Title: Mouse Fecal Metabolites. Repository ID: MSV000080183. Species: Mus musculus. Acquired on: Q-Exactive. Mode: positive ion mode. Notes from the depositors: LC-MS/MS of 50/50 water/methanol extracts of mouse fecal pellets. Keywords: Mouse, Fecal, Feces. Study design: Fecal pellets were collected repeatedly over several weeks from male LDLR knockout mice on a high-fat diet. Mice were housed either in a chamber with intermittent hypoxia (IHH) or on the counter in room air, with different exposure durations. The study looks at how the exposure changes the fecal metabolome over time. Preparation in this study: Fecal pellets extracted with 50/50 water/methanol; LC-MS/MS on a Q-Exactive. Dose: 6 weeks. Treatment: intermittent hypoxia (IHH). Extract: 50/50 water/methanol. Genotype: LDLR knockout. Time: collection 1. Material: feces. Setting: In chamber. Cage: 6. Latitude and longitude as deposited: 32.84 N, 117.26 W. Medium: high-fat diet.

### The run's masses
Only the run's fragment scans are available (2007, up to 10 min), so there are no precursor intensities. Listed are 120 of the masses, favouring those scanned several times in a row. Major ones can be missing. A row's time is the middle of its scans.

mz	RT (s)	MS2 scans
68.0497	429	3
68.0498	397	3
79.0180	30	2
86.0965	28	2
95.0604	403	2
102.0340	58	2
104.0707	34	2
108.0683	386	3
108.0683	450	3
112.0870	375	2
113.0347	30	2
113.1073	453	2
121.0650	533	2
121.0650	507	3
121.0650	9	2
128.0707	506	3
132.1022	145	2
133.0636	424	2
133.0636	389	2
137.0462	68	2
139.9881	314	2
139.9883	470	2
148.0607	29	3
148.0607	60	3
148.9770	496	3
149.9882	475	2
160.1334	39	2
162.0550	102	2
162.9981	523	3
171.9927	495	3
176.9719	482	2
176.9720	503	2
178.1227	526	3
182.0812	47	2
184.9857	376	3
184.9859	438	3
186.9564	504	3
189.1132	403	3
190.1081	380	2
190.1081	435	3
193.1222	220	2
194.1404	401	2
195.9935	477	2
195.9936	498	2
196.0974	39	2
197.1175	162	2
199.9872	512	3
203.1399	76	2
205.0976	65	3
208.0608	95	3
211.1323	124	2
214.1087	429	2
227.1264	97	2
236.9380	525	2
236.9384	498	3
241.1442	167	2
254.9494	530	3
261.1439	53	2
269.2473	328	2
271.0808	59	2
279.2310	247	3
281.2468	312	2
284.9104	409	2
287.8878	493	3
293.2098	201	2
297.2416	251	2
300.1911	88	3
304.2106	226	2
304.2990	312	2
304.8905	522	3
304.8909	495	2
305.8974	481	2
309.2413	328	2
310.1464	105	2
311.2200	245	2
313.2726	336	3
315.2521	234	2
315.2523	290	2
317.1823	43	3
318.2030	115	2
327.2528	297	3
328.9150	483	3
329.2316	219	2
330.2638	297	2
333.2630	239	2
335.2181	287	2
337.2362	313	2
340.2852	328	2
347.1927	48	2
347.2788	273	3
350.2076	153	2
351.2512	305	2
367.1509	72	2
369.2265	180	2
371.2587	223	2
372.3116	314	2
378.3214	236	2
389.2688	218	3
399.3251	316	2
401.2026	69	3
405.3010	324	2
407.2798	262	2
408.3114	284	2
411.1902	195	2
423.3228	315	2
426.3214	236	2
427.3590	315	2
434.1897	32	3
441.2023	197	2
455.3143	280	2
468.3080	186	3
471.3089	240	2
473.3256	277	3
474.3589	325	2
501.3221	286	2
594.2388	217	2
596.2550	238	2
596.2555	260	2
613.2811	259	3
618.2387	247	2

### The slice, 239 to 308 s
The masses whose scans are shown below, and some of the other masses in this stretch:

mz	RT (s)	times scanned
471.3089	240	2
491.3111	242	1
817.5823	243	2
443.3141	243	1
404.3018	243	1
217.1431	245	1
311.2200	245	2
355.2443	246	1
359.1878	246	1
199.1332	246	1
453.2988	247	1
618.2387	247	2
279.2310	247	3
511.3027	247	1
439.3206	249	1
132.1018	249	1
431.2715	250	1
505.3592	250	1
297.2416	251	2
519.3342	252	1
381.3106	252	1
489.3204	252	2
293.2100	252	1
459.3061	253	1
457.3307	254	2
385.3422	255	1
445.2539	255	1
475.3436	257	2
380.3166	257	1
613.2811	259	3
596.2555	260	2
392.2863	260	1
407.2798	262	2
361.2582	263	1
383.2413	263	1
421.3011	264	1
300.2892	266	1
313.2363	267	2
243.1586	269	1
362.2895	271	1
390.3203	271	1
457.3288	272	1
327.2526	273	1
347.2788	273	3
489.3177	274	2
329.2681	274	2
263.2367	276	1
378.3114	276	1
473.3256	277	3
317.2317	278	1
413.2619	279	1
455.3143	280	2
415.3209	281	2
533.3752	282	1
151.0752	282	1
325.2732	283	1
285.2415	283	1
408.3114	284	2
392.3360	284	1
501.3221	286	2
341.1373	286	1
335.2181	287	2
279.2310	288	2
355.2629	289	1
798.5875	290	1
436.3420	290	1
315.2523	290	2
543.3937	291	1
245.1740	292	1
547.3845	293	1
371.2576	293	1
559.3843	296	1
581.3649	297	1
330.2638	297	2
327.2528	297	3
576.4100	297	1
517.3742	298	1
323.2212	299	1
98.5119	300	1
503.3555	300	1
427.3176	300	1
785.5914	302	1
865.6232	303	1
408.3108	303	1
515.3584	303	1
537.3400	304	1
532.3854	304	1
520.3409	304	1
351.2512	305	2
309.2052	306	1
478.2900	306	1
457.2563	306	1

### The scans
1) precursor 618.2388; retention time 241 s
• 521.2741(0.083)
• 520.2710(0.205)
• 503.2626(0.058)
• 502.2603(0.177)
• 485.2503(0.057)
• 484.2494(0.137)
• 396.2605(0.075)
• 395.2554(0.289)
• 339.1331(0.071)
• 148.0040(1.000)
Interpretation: Tentatively 3-Sulfocholyltaurine, CC(CCC(=O)NCCS(=O)(=O)O)C1CCC2C3C(O)CC4CC(OS(=O)(=O)O)CCC4(C)C3CC(O)C12C or a related isomer (C26H45NO10S2, [M+Na]+). Confidence 0.51.
Annotated peaks: m/z 520.2710 C26H43NNaO6S+ (H2O4S lost)
Structure candidates for C26H45NO10S2 [M+Na]+, most likely first: 0.14 3-Sulfocholyltaurine, CC(CCC(=O)NCCS(=O)(=O)O)C1CCC2C3C(O)CC4CC(OS(=O)(=O)O)CCC4(C)C3CC(O)C12C; 0.09 CC(CCC(=O)NCCS(=O)(=O)O)C1CCC2C3C(OS(=O)(=O)O)CC4CC(O)CCC4(C)C3CC(O)C12C; 0.07 CC(CCC(=O)NCCS(=O)(=O)O)C1CCC2C3C(OS(=O)(=O)O)C(O)C4CC(O)CCC4(C)C3CCC12C; 0.70 something else

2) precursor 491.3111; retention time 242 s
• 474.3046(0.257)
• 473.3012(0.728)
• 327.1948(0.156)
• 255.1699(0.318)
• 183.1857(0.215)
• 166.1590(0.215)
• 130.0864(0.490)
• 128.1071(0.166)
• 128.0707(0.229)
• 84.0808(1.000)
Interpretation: Tentative composition C27H43N2O6+. Confidence 0.77.
Annotated peaks: m/z 84.0808 C5H10N+; m/z 128.0707 C6H10NO2+; m/z 128.1071 C7H14NO+; m/z 130.0864 C6H12NO2+; m/z 166.1590 C11H20N+; m/z 183.1857 C11H23N2+; m/z 255.1699 C13H23N2O3+; m/z 327.1948 C21H27O3+ (C6H16N2O3 lost); m/z 473.3012 C27H41N2O5+ (H2O lost)

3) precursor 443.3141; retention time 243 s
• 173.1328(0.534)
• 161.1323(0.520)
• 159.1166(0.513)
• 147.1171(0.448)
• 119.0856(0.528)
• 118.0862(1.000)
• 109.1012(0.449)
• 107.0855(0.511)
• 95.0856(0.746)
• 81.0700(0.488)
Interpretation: Low-mass fragments fit 173.1328 C13H17+, 147.1171 C11H15+, 119.0856 C9H11+, 118.0862 C5H12NO2+, 109.1012 C8H13+, 107.0855 C8H11+, 95.0856 C7H11+, 81.0700 C6H9+.

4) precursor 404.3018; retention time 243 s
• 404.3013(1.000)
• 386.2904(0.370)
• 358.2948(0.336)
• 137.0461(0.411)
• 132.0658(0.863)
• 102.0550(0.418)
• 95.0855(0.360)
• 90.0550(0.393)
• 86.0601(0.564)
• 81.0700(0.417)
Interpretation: Tentative composition C21H42NO6+. Another ion of the same compound would help confirm this. Confidence 0.53.
Annotated peaks: m/z 81.0700 C6H9+; m/z 86.0601 C4H8NO+; m/z 90.0550 C3H8NO2+; m/z 95.0855 C7H11+; m/z 102.0550 C4H8NO2+; m/z 132.0658 C5H10NO3+; m/z 358.2948 C20H40NO4+ (CH2O2 lost); m/z 386.2904 C21H40NO5+ (H2O lost); m/z 404.3013 C21H42NO6+ (precursor)

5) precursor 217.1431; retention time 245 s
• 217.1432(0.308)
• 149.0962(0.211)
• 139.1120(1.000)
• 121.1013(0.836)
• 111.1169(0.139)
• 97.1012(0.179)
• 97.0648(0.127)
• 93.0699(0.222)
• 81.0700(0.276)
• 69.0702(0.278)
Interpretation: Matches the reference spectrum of 10-Methoxy-10-oxodecanoic acid. Formula C11H20O4, ion [M+H]+, structure COC(=O)CCCCCCCCC(=O)O.
Annotated peaks: m/z 69.0702 C5H9+ (C6H12O4 lost); m/z 81.0700 C6H9+ (C5H12O4 lost); m/z 93.0699 C7H9+; m/z 97.0648 C6H9O+ (C5H12O3 lost); m/z 97.1012 C7H13+ (C4H8O4 lost); m/z 111.1169 C8H15+ (C3H6O4 lost); m/z 139.1120 C9H15O+ (C2H6O3 lost); m/z 149.0962 C10H13O+; m/z 217.1432 C11H21O4+ (precursor)

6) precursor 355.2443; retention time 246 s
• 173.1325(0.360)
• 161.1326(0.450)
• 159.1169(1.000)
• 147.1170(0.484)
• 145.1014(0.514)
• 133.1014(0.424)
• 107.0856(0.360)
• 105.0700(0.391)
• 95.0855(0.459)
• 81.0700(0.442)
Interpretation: Ion formula C20H35O5+; adduct and structure open. A better scan would help confirm this. Confidence 0.95.
Annotated peaks: m/z 81.0700 C6H9+; m/z 95.0855 C7H11+; m/z 105.0700 C8H9+; m/z 107.0856 C8H11+; m/z 133.1014 C10H13+; m/z 145.1014 C11H13+; m/z 147.1170 C11H15+; m/z 159.1169 C12H15+; m/z 161.1326 C12H17+ (C8H18O5 lost); m/z 173.1325 C13H17+

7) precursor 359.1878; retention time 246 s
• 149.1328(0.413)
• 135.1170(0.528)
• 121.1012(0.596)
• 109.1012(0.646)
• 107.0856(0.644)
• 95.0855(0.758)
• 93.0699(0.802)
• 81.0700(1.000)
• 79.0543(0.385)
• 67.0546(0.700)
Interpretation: Low-mass fragments fit 149.1328 C11H17+, 135.1170 C10H15+, 109.1012 C8H13+, 107.0856 C8H11+, 95.0855 C7H11+, 93.0699 C7H9+, 81.0700 C6H9+, 79.0543 C6H7+, 67.0546 C5H7+.

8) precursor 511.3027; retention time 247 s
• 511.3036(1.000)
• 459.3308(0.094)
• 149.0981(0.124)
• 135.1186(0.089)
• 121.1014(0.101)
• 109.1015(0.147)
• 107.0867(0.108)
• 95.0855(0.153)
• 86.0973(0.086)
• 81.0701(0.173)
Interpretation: Low-mass fragments fit 109.1015 C8H13+, 107.0867 C8H11+, 95.0855 C7H11+, 86.0973 C5H12N+, 81.0701 C6H9+. Commonly read as 86.0973 (leucine or isoleucine immonium), though other structures fit.

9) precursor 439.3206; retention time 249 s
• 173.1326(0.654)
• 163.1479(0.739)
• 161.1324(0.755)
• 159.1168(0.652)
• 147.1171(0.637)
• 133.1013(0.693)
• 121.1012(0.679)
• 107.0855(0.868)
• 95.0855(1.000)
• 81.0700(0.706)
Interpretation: Low-mass fragments fit 161.1324 C12H17+, 159.1168 C12H15+, 147.1171 C11H15+, 133.1013 C10H13+, 107.0855 C8H11+, 95.0855 C7H11+, 81.0700 C6H9+.

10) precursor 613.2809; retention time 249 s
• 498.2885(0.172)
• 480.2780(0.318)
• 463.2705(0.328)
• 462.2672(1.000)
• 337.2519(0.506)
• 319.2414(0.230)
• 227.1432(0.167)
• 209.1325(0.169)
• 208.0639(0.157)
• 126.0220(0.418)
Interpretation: Tentatively 3-Sulfocholyltaurine, CC(CCC(=O)NCCS(=O)(=O)O)C1CCC2C3C(O)CC4CC(OS(=O)(=O)O)CCC4(C)C3CC(O)C12C or a related isomer (C26H45NO10S2, [M+NH4]+). Confidence 0.52.
Annotated peaks: m/z 126.0220 C2H8NO3S+; m/z 208.0639 C7H14NO4S+; m/z 227.1432 C16H19O+; m/z 498.2885 C23H48NO6S2+ (C3HNO4 lost)
Structure candidates for C26H45NO10S2 [M+NH4]+, most likely first: 0.28 3-Sulfocholyltaurine, CC(CCC(=O)NCCS(=O)(=O)O)C1CCC2C3C(O)CC4CC(OS(=O)(=O)O)CCC4(C)C3CC(O)C12C; 0.14 CC(CCC(=O)NCCS(=O)(=O)O)C1CCC2C3C(OS(=O)(=O)O)CC4CC(O)CCC4(C)C3CC(O)C12C; 0.03 CC(CCC(=O)NCCS(=O)(=O)O)C1CCC2C3C(O)CC4CC(O)CCC4(C)C3CC(OS(=O)(=O)O)C12C (in silico); 0.55 something else

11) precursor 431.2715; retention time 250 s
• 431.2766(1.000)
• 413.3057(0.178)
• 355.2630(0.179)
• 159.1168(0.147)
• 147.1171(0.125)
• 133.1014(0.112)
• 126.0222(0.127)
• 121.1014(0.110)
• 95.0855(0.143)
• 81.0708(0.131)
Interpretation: Low-mass fragments fit 159.1168 C12H15+, 147.1171 C11H15+, 133.1014 C10H13+, 95.0855 C7H11+, 81.0708 C6H9+.

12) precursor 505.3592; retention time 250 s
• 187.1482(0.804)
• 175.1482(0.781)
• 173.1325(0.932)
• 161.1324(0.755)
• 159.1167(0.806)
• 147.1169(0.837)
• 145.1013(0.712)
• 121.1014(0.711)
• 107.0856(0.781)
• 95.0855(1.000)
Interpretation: Low-mass fragments fit 161.1324 C12H17+, 147.1169 C11H15+, 145.1013 C11H13+, 107.0856 C8H11+, 95.0855 C7H11+.

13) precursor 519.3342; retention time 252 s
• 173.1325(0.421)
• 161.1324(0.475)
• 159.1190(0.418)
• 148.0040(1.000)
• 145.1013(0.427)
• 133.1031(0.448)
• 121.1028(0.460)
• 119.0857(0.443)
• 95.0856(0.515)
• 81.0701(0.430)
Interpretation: Low-mass fragments fit 145.1013 C11H13+, 119.0857 C9H11+, 95.0856 C7H11+, 81.0701 C6H9+.

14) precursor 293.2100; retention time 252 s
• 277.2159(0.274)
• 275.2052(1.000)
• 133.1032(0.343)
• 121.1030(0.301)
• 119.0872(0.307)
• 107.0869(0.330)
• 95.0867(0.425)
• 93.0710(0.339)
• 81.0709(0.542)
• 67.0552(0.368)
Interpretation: Ion formula C18H29O3+; adduct and structure open. A better scan would help confirm this.

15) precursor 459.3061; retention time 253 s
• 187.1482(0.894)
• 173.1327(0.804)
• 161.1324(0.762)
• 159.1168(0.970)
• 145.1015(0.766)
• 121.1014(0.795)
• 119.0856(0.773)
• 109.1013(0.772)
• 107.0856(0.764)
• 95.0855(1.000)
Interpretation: Tentative composition C28H43O5+. A better scan would help confirm this. Confidence 0.60.
Annotated peaks: m/z 95.0855 C7H11+; m/z 107.0856 C8H11+; m/z 109.1013 C8H13+; m/z 119.0856 C9H11+; m/z 145.1015 C11H13+; m/z 159.1168 C12H15+; m/z 161.1324 C12H17+; m/z 173.1327 C13H17+; m/z 187.1482 C14H19+

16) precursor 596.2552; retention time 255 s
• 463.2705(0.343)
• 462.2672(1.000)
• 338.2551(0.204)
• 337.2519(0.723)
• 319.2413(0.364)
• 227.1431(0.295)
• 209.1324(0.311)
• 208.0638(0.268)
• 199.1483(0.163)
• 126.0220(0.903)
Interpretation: Elutes with scan 10, and the two masses fit one molecule, C26H45NO10S2, as [M+NH4]+ there and [M+H]+ here. Tentatively 3-Sulfocholyltaurine, CC(CCC(=O)NCCS(=O)(=O)O)C1CCC2C3C(O)CC4CC(OS(=O)(=O)O)CCC4(C)C3CC(O)C12C or a related isomer (C26H45NO10S2, [M+H]+). Confidence 0.52.
Annotated peaks: m/z 126.0220 C2H8NO3S+; m/z 199.1483 C15H19+; m/z 208.0638 C7H14NO4S+; m/z 209.1324 C16H17+; m/z 227.1431 C16H19O+; m/z 319.2413 C24H31+; m/z 337.2519 C24H33O+
Structure candidates for C26H45NO10S2 [M+H]+, most likely first: 0.40 3-Sulfocholyltaurine, CC(CCC(=O)NCCS(=O)(=O)O)C1CCC2C3C(O)CC4CC(OS(=O)(=O)O)CCC4(C)C3CC(O)C12C; 0.13 CC(CCC(=O)NCCS(=O)(=O)O)C1CCC2C3C(OS(=O)(=O)O)CC4CC(O)CCC4(C)C3CC(O)C12C; 0.06 CC(CCC(=O)NCCS(=O)(=O)O)C1CCC2C3C(OS(=O)(=O)O)C(O)C4CC(O)CCC4(C)C3CCC12C; 0.41 something else

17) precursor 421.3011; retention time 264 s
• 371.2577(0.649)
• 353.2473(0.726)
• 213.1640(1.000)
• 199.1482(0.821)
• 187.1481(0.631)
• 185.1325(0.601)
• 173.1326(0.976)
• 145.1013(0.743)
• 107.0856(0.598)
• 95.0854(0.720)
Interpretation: Low-mass fragments fit 173.1326 C13H17+, 145.1013 C11H13+, 107.0856 C8H11+, 95.0854 C7H11+.

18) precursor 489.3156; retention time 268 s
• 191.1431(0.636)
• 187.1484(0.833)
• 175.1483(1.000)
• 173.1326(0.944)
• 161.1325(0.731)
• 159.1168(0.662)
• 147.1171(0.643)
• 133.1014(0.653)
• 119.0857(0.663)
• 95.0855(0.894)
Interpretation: Formula candidates: C24H45N2O8+, score 0.11. Low-mass fragments fit 173.1326 C13H17+, 161.1325 C12H17+, 159.1168 C12H15+, 147.1171 C11H15+, 133.1014 C10H13+, 119.0857 C9H11+, 95.0855 C7H11+.

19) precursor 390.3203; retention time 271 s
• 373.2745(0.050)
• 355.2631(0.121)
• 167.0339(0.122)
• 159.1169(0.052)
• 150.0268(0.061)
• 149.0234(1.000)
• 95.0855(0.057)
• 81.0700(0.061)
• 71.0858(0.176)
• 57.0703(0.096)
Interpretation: Ion formula C21H44NO5+; adduct and structure open. A better scan would help confirm this.

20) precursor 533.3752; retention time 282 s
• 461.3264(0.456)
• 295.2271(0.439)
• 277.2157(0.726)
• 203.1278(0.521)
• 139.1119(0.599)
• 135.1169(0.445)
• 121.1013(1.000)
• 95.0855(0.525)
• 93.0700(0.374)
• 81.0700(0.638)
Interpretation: Low-mass fragments fit 135.1169 C10H15+, 95.0855 C7H11+, 93.0700 C7H9+, 81.0700 C6H9+.

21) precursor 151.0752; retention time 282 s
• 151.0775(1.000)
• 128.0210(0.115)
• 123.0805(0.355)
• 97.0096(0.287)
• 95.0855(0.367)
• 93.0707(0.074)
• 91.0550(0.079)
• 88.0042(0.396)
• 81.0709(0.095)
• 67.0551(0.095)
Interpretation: Mass differences fit CO to 123.0805, C2H4O2 to 91.0550. Low-mass fragments fit 95.0855 C7H11+, 93.0707 C7H9+, 91.0550 C7H7+, 81.0709 C6H9+, 67.0551 C5H7+. Commonly read as 91.0550 (benzyl or tropylium), though other structures fit.

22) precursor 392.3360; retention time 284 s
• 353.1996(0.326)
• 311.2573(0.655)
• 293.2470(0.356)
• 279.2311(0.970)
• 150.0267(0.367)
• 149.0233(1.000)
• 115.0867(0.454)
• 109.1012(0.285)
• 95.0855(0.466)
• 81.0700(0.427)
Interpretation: C21H46NO5+; most likely C21H42O5 as [M+NH4]+. No structure assigned. Confidence 0.94.
Annotated peaks: m/z 81.0700 C6H9+; m/z 95.0855 C7H11+; m/z 109.1012 C8H13+; m/z 279.2311 C18H31O2+; m/z 293.2470 C19H33O2+; m/z 311.2573 C19H35O3+
Structure candidates for C21H42O5 [M+NH4]+, most likely first: 0.05 10,13,15-trimethoxyoctadecanoic acid, CCCC(CC(CCC(CCCCCCCCC(=O)O)OC)OC)OC; 0.04 9,12,15-trimethoxyoctadecanoic acid, CCCC(CCC(CCC(CCCCCCCC(=O)O)OC)OC)OC; 0.04 6,9,12-trimethoxyoctadecanoic acid, CCCCCCC(CCC(CCC(CCCCC(=O)O)OC)OC)OC; 0.04 9,13,15-trimethoxyoctadecanoic acid, CCCC(CC(CCCC(CCCCCCCC(=O)O)OC)OC)OC; 0.03 COC(=O)CCCCCCCC(OC)C(CCCCCCCCO)OC (in silico); 0.80 something else

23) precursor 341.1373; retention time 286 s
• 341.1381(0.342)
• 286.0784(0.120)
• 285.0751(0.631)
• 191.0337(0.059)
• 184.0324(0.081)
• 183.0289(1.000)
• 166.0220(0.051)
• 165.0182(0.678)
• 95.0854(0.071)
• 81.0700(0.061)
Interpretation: Likely 6-Prenylnaringenin, CC(C)=CCc1c(O)cc2c(c1O)C(=O)CC(c1ccc(O)cc1)O2 or a close isomer (C20H20O5, [M+H]+). Confidence 0.88.
Annotated peaks: m/z 81.0700 C6H9+; m/z 95.0854 C7H11+; m/z 165.0182 C8H5O4+ (C12H16O lost); m/z 183.0289 C8H7O5+ (C12H14 lost); m/z 191.0337 C10H7O4+ (C10H14O lost); m/z 285.0751 C16H13O5+ (C4H8 lost); m/z 341.1381 C20H21O5+ (precursor)

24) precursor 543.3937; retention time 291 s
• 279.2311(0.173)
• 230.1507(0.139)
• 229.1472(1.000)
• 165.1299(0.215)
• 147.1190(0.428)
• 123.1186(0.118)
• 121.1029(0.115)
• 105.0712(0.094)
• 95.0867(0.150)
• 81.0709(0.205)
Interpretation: C30H55O8+; most likely C30H54O8 as [M+H]+. No structure assigned. Some main peaks are unassigned, so the spectrum may be mixed.

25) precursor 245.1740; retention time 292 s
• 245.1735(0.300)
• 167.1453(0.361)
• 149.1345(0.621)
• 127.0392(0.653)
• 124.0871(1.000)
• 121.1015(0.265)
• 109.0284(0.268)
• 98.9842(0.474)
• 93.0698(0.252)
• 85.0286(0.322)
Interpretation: Low-mass fragments fit 85.0286 C4H5O2+.

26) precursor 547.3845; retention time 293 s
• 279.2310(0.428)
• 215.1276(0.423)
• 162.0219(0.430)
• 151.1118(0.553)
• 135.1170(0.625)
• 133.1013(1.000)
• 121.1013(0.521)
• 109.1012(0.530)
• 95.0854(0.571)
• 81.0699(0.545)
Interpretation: Formula candidates: C29H55O9+, score 0.45. Low-mass fragments fit 135.1170 C10H15+, 133.1013 C10H13+, 109.1012 C8H13+, 95.0854 C7H11+, 81.0699 C6H9+.

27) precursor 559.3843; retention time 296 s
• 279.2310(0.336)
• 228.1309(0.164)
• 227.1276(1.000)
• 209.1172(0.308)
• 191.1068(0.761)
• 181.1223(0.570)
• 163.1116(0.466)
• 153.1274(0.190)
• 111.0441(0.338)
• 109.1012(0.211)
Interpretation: C30H55O9+; most likely C30H54O9 as [M+H]+. No structure assigned. Confidence 0.77.
Annotated peaks: m/z 109.1012 C8H13+; m/z 111.0441 C6H7O2+; m/z 153.1274 C10H17O+; m/z 163.1116 C11H15O+; m/z 181.1223 C11H17O2+; m/z 191.1068 C12H15O2+; m/z 209.1172 C12H17O3+; m/z 227.1276 C12H19O4+; m/z 279.2310 C18H31O2+

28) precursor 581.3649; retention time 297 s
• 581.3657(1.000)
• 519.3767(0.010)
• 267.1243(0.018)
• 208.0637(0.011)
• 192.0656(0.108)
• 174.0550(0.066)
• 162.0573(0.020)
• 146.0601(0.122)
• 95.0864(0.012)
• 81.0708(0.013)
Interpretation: Comes out with scan 27, and together they fit one molecule, C30H54O9, as [M+H]+ there and [M+Na]+ here. So this ion is probably C30H54NaO9+.

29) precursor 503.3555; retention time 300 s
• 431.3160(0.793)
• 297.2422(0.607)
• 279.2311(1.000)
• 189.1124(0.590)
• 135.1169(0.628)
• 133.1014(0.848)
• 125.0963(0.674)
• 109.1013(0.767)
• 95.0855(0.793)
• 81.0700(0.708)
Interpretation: C27H51O8+; most likely C27H50O8 as [M+H]+. No structure assigned. Confidence 0.73.
Annotated peaks: m/z 81.0700 C6H9+; m/z 95.0855 C7H11+; m/z 109.1013 C8H13+; m/z 125.0963 C8H13O+; m/z 133.1014 C10H13+; m/z 135.1169 C10H15+; m/z 189.1124 C9H17O4+; m/z 279.2311 C18H31O2+; m/z 297.2422 C18H33O3+; m/z 431.3160 C27H43O4+

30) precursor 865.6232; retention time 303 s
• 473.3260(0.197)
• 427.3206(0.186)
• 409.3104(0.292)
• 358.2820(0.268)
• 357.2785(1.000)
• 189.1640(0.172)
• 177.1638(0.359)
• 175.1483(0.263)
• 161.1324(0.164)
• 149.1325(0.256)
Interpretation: Tentatively the lipid CAR 18:3 (C25H43NO4, [2M+Na]+). Another ion of the same compound would help confirm this. Confidence 0.54.
Annotated peaks: m/z 149.1325 C11H17+; m/z 161.1324 C12H17+; m/z 175.1483 C13H19+; m/z 177.1638 C13H21+; m/z 189.1640 C14H21+

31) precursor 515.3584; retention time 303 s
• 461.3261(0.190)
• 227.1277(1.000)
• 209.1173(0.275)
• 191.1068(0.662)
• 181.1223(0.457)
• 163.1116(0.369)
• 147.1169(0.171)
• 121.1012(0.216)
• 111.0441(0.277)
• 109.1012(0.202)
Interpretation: Formula candidates: C28H51O8+, score 0.42. Mass differences fit 3 H2O to 461.3261. Low-mass fragments fit 147.1169 C11H15+, 109.1012 C8H13+.

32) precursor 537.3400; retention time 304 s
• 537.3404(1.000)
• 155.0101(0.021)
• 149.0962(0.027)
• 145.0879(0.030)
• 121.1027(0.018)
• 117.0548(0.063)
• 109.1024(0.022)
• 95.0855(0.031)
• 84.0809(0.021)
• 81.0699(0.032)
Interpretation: Low-mass fragments fit 117.0548 C5H9O3+, 109.1024 C8H13+, 95.0855 C7H11+, 84.0809 C5H10N+, 81.0699 C6H9+. Commonly read as 84.0809 (lysine or pipecolate immonium), though other structures fit.

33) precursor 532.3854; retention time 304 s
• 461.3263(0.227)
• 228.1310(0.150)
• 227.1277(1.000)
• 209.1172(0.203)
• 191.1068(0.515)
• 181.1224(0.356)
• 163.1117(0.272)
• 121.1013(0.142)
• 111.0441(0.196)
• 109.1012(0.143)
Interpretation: Low-mass fragments fit 109.1012 C8H13+.

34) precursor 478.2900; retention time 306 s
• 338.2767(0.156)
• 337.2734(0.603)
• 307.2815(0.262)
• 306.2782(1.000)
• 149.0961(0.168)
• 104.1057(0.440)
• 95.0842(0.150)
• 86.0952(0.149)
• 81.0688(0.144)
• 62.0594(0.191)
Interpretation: Tentative composition C23H45NO7P+. Confidence 0.69.
Annotated peaks: m/z 62.0594 C2H8NO+; m/z 81.0688 C6H9+; m/z 86.0952 C5H12N+; m/z 95.0842 C7H11+; m/z 104.1057 C5H14NO+; m/z 149.0961 C10H13O+; m/z 306.2782 C20H36NO+ (C3H9O6P lost); m/z 337.2734 C21H37O3+ (C2H8NO4P lost)

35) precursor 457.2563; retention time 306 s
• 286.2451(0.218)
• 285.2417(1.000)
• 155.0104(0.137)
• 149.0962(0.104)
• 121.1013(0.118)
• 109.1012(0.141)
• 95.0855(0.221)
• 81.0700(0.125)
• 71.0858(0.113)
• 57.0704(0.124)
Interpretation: Tentatively the lipid LPG 14:0 (C20H41O9P, [M+H]+). Confidence 0.58.
Annotated peaks: m/z 57.0704 C4H9+; m/z 71.0858 C5H11+; m/z 81.0700 C6H9+; m/z 95.0855 C7H11+; m/z 109.1012 C8H13+; m/z 149.0962 C10H13O+; m/z 155.0104 C3H8O5P+; m/z 285.2417 C17H33O3+ (C3H9O6P lost)

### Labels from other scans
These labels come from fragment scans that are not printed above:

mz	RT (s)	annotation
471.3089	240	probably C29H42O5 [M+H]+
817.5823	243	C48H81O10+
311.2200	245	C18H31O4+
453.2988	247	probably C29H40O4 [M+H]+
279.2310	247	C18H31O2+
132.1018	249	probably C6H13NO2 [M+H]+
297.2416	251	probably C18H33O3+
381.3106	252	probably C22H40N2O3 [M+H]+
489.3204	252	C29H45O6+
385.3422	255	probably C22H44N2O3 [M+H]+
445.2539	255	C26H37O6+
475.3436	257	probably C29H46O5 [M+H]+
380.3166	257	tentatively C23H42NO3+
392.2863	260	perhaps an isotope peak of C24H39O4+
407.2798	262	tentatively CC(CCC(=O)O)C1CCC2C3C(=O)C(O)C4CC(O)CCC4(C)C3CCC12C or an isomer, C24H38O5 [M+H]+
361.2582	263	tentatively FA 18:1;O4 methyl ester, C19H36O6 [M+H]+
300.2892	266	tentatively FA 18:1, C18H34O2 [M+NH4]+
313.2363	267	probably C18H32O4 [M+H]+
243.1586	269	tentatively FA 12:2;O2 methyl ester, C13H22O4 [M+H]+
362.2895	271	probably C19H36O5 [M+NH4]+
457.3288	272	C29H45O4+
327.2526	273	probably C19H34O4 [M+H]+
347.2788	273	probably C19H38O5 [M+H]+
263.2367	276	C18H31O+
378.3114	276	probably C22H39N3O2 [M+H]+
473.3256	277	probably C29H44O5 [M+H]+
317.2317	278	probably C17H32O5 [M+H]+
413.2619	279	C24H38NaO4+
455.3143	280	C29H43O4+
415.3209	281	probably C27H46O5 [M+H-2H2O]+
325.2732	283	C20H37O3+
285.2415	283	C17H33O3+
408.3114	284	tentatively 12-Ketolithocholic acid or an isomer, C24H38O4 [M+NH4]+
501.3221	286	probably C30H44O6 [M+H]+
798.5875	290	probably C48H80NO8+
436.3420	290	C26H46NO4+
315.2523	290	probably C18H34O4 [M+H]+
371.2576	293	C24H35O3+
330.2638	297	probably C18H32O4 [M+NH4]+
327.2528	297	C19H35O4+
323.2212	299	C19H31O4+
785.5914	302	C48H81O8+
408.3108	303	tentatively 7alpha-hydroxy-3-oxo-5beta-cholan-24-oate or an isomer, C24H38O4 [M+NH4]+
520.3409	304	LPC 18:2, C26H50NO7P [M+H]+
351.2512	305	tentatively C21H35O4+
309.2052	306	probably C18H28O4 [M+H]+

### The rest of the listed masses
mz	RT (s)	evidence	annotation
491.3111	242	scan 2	tentatively C27H43N2O6+
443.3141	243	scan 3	unknown
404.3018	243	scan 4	tentatively C21H42NO6+
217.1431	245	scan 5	putatively 10-Methoxy-10-oxodecanoic acid, C11H20O4 [M+H]+, usually a lab contaminant
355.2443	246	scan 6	probably C20H35O5+
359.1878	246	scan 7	unknown
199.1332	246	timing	probably [M+H-H2O]+ of the molecule that gives 217.1431 (putatively 10-Methoxy-10-oxodecanoic acid), usually a lab contaminant
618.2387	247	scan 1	tentatively 3-Sulfocholyltaurine or an isomer, C26H45NO10S2 [M+Na]+
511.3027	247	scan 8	unknown
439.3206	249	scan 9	unknown
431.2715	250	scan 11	unknown
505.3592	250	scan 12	unknown
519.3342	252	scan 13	unknown
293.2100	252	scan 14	probably C18H29O3+
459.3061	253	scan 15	tentatively C28H43O5+
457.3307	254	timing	probably [M+H-H2O]+ of the molecule that gives 475.3436 (C29H46O5)
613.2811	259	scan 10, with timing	probably [M+NH4]+ of the molecule that gives 596.2555 (tentatively 3-Sulfocholyltaurine or an isomer)
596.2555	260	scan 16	tentatively 3-Sulfocholyltaurine or an isomer, C26H45NO10S2 [M+H]+
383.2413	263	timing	probably [M+Na]+ of the molecule that gives 361.2582 (tentatively FA 18:1;O4 methyl ester)
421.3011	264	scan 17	unknown
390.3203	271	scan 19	probably C21H44NO5+
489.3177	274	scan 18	unknown
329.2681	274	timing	probably [M+H-H2O]+ of the molecule that gives 347.2788 (C19H38O5)
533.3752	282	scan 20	unknown
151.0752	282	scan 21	unknown
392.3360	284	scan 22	probably C21H42O5 [M+NH4]+
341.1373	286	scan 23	likely 6-Prenylnaringenin or an isomer, C20H20O5 [M+H]+
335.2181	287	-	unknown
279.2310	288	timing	probably [M+H-2H2O]+ of the molecule that gives 315.2523 (C18H34O4)
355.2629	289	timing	probably [M+H-2H2O]+ of the molecule that gives 408.3114 (tentatively 12-Ketolithocholic acid or an isomer)
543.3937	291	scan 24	probably C30H54O8 [M+H]+ (the spectrum may be mixed)
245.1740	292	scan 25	unknown
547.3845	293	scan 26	unknown
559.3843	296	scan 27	probably C30H54O9 [M+H]+
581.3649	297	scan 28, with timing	probably [M+Na]+ of the molecule that gives 559.3843 (C30H54O9)
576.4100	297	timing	probably [M+NH4]+ of the molecule that gives 559.3843 (C30H54O9)
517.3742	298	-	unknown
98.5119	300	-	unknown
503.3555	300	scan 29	probably C27H50O8 [M+H]+
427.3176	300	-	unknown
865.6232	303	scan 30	tentatively CAR 18:3, C25H43NO4 [2M+Na]+
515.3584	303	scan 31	unknown
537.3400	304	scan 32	unknown
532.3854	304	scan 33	unknown
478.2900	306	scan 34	tentatively C23H45NO7P+
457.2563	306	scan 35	tentatively LPG 14:0, C20H41O9P [M+H]+

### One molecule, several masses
- At 245 s, 2 masses probably come from one molecule, putatively 10-Methoxy-10-oxodecanoic acid (C11H20O4), usually a lab contaminant: 217.1431 [M+H]+ and 199.1332 [M+H-H2O]+.
- At 257 s, 2 masses probably come from one molecule, C29H46O5: 475.3436 [M+H]+ and 457.3307 [M+H-H2O]+.
- At 260 s, 2 masses probably come from one molecule, tentatively 3-Sulfocholyltaurine or an isomer (C26H45NO10S2): 596.2555 [M+H]+ and 613.2811 [M+NH4]+.
- At 263 s, 2 masses probably come from one molecule, tentatively FA 18:1;O4 methyl ester (C19H36O6): 361.2582 [M+H]+ and 383.2413 [M+Na]+.
- At 273 s, 2 masses probably come from one molecule, C19H38O5: 347.2788 [M+H]+ and 329.2681 [M+H-H2O]+.
- At 284 s, 2 masses probably come from one molecule, tentatively 12-Ketolithocholic acid or an isomer (C24H38O4): 408.3114 [M+NH4]+ and 355.2629 [M+H-2H2O]+.
- At 290 s, 2 masses probably come from one molecule, C18H34O4: 315.2523 [M+H]+ and 279.2310 [M+H-2H2O]+.
- At 296 s, 3 masses probably come from one molecule, C30H54O9: 559.3843 [M+H]+, 581.3649 [M+Na]+ and 576.4100 [M+NH4]+.